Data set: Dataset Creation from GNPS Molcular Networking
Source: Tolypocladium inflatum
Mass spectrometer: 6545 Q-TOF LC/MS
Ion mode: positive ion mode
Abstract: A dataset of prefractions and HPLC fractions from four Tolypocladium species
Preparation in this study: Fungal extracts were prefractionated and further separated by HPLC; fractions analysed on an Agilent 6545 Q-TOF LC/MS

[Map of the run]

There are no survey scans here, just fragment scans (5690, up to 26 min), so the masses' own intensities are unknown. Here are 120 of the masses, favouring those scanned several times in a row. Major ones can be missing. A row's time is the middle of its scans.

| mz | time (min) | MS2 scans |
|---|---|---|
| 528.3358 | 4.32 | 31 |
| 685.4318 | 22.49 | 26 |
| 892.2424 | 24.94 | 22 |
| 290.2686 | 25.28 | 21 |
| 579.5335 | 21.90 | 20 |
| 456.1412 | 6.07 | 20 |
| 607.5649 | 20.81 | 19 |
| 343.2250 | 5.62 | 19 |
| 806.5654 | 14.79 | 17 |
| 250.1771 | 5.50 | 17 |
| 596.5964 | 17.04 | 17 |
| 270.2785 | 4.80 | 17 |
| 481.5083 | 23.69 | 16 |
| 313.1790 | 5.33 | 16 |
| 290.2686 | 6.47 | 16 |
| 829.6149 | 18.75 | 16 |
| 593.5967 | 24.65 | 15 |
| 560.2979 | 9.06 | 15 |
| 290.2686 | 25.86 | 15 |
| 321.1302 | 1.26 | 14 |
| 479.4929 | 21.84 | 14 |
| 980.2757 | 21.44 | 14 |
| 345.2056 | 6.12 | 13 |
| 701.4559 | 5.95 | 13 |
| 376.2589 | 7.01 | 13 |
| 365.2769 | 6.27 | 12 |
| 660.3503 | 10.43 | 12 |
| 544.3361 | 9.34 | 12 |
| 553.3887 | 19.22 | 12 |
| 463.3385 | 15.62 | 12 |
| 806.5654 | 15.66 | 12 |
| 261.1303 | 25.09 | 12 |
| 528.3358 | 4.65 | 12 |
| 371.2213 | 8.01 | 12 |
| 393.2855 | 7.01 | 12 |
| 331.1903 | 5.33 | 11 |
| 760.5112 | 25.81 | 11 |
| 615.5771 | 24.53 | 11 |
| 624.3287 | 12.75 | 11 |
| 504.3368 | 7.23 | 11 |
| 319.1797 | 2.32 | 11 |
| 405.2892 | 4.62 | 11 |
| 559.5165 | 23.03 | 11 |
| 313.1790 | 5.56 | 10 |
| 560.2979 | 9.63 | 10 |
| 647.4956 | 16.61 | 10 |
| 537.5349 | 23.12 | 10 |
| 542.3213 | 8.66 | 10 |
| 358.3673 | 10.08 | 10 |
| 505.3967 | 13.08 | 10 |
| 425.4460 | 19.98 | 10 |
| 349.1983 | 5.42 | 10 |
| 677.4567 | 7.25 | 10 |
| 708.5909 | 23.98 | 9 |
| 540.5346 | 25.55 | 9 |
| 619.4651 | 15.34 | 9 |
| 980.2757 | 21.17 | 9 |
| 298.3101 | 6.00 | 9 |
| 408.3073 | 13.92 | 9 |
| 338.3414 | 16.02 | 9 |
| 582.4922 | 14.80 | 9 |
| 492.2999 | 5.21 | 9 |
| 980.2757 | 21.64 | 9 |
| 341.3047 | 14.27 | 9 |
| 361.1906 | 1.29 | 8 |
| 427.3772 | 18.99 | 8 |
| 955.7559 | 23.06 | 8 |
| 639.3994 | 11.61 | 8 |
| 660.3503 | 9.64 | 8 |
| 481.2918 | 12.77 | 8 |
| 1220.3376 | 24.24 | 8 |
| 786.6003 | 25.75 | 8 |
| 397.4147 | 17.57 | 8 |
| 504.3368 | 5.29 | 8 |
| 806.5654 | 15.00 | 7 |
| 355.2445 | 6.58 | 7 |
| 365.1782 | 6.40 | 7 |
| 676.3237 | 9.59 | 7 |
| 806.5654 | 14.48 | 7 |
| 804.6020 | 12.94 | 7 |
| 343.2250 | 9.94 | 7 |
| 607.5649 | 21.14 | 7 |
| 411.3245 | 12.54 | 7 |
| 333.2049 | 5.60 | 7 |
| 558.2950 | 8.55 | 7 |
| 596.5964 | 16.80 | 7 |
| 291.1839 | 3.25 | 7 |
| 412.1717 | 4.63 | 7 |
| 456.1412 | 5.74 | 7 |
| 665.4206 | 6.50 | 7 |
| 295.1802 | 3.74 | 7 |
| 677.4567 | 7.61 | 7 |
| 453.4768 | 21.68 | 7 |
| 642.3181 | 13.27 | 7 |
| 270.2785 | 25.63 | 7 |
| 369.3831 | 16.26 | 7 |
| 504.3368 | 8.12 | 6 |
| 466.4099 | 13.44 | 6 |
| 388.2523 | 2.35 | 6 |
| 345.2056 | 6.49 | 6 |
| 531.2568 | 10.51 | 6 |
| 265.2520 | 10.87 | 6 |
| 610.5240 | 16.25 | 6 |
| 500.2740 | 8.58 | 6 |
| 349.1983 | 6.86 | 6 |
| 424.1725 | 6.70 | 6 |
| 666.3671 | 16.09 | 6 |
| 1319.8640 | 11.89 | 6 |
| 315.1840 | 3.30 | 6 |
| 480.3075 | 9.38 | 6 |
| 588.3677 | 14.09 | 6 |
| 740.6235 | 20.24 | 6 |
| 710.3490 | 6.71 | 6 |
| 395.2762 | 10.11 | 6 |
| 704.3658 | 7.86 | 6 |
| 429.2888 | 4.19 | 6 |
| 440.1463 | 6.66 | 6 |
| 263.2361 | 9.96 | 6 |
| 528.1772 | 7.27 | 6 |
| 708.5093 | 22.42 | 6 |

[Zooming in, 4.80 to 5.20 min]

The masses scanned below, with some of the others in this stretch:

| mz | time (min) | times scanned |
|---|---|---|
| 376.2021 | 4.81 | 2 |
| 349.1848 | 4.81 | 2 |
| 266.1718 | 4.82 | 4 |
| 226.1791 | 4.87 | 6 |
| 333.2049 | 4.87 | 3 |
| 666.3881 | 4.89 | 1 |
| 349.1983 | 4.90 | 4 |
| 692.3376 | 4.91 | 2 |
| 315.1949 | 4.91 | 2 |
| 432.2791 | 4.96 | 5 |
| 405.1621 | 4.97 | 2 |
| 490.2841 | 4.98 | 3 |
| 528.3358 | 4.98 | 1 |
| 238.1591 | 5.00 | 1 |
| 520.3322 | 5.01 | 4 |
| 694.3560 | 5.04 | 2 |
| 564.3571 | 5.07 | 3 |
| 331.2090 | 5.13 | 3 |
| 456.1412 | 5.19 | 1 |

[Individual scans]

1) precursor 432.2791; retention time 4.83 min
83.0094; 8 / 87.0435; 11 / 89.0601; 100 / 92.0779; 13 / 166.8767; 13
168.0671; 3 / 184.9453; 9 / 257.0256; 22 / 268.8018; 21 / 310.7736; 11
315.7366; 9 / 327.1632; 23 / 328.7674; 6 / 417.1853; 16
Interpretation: Tentative composition C18H42NO10+. This scan alone may not settle the call. Much of the strong signal is not assigned to this ion.

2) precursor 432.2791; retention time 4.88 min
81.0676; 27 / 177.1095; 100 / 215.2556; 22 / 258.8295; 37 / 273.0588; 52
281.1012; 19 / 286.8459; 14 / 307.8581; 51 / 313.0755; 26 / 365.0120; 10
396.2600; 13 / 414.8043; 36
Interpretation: Tentative composition C18H42NO10+. This scan alone may not settle the call. Much of the strong signal is not assigned to this ion.

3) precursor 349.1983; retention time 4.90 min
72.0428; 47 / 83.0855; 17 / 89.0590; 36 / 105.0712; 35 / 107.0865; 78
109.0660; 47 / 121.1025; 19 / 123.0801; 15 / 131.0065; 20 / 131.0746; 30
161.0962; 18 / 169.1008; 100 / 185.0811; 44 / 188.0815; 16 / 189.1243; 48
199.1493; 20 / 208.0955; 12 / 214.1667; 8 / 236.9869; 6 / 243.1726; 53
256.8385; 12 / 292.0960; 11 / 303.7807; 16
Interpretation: Small ions: 169.1008 C13H13+, 83.0855 C6H11+. No formula scored well. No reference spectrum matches.

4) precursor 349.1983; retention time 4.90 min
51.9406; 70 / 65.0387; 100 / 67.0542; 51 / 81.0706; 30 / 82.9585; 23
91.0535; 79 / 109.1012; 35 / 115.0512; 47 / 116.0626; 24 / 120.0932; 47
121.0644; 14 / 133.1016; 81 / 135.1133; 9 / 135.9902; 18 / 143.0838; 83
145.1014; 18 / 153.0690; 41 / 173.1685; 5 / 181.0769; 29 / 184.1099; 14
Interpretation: Small ions: 145.1014 C11H13+, 135.1133 C5H15N2O2+, 133.1016 C10H13+, 109.1012 C8H13+, 81.0706 C6H9+, 67.0542 C5H7+, 65.0387 C5H5+. No formula scored well. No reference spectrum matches.

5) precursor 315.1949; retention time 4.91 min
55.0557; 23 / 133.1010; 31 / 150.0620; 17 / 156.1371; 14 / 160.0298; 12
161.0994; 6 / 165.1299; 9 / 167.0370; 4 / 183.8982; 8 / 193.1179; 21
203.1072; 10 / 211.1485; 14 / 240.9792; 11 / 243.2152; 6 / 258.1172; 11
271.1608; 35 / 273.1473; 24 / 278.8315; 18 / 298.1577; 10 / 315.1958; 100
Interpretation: Tentative composition C20H27O3+. This scan alone may not settle the call.

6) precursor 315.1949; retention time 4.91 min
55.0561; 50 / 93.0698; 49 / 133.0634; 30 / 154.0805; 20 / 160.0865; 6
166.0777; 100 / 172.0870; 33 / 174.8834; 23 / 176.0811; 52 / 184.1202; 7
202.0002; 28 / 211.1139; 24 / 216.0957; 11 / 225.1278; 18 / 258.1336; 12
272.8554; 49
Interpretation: Tentative composition C20H27O3+. Much of the strong signal is not assigned to this ion.

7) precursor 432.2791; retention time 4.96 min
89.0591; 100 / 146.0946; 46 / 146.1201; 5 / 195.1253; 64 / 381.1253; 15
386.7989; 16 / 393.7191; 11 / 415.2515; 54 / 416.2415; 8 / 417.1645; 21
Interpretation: Tentative composition C18H42NO10+. This scan alone may not settle the call.
Assigned peaks: 89.0591 C4H9O2+; 195.1253 C11H17NO2+•

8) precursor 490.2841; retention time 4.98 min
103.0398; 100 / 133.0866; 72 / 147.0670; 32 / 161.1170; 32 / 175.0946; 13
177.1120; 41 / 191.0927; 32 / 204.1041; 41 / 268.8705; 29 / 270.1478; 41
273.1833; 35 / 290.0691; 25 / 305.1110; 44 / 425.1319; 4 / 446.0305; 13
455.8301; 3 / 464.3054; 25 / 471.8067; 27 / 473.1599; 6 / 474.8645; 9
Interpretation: Small ions: 147.0670 C7H7N4+, 133.0866 C6H13O3+, 103.0398 C4H7O3+. No formula scored well. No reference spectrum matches.

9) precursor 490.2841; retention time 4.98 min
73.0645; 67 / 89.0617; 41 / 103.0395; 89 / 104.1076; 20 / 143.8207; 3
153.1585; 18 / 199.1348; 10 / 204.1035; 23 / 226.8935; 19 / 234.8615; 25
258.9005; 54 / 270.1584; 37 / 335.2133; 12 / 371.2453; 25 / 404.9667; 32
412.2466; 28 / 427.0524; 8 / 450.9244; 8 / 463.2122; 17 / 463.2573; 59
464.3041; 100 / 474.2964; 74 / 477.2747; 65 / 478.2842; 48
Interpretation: Small ions: 104.1076 C5H14NO+, 103.0395 C4H7O3+. No formula scored well. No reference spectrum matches.

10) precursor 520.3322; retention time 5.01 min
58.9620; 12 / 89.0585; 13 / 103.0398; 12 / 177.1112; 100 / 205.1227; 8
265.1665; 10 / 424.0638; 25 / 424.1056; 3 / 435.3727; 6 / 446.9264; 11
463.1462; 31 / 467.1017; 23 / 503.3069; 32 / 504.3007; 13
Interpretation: Tentative composition C22H50NO12+.

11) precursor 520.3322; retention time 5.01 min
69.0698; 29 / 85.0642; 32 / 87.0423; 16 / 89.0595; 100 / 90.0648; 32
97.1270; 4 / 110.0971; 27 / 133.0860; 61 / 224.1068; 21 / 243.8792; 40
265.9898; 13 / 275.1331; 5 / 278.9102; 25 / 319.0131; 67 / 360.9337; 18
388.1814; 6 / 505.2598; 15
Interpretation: Tentative composition C22H50NO12+.
Assigned peaks: 69.0698 C5H9+; 85.0642 C5H9O+; 89.0595 C4H9O2+; 133.0860 C6H13O3+; 224.1068 C15H14NO+

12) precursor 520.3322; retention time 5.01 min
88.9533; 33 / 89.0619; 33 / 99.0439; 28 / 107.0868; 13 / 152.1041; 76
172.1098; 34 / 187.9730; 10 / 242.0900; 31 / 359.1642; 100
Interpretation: The ion is C22H50NO12+. This scan alone may not settle the call. Much of the strong signal is not assigned to this ion.

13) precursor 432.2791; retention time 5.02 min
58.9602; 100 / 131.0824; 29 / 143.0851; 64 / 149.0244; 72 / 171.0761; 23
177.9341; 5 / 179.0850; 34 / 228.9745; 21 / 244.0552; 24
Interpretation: Tentative composition C18H42NO10+. This scan alone may not settle the call. Much of the strong signal is not assigned to this ion.

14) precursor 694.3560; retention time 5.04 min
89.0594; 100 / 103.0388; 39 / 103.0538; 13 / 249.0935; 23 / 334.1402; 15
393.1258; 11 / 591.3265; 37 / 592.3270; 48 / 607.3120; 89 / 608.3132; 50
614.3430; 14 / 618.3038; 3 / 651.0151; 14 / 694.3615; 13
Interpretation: Small ions: 103.0538 C8H7+, 103.0388 C4H7O3+, 89.0594 C4H9O2+. No formula scored well. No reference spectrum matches.

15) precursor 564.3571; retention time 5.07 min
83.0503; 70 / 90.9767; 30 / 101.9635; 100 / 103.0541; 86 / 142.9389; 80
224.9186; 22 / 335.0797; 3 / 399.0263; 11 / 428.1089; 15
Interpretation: Tentative composition C24H54NO13+. This scan alone may not settle the call. Much of the strong signal is not assigned to this ion.

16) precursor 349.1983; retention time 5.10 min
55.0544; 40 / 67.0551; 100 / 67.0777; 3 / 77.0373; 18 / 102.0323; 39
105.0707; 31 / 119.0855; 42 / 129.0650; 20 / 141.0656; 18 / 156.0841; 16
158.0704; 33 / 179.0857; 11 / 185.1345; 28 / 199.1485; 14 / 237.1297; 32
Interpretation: Small ions: 141.0656 C6H9N2O2+, 119.0855 C9H11+, 105.0707 C8H9+, 55.0544 C4H7+. No formula scored well. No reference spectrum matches.

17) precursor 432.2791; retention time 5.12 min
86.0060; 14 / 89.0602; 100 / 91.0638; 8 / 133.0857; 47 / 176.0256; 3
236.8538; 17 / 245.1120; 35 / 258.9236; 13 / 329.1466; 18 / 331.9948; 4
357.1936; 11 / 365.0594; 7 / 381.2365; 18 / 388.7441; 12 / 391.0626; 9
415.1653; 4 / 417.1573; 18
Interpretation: Tentative composition C18H42NO10+.
Assigned peaks: 89.0602 C4H9O2+; 133.0857 C6H13O3+

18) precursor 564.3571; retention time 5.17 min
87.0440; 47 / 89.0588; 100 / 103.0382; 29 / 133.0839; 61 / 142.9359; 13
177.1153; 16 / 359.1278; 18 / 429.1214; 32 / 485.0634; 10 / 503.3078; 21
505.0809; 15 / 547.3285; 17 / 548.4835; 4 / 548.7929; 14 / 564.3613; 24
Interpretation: The ion is C24H54NO13+. This scan alone may not settle the call.

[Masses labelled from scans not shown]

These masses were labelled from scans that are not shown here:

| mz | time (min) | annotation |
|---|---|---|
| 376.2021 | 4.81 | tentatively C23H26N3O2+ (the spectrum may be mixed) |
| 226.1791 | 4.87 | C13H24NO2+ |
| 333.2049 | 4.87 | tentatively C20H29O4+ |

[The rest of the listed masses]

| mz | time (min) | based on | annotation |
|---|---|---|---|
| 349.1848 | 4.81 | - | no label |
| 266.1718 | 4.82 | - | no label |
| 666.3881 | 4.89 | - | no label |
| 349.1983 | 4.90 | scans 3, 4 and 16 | no label |
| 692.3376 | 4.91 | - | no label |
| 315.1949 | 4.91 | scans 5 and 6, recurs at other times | tentatively C20H27O3+ (perhaps background, or a peak's tail) |
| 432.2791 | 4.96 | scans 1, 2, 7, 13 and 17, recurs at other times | tentatively C18H42NO10+ (the spectrum may be mixed) (perhaps background, or a peak's tail) |
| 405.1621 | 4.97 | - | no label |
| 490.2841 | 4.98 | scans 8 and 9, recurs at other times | no label (perhaps background, or a peak's tail) |
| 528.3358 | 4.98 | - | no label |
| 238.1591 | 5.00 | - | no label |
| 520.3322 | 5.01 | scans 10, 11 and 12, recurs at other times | tentatively C22H50NO12+ (perhaps background, or a peak's tail) |
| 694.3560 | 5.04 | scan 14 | no label |
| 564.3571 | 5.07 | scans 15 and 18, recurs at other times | tentatively C24H54NO13+ (the spectrum may be mixed) (perhaps background, or a peak's tail) |
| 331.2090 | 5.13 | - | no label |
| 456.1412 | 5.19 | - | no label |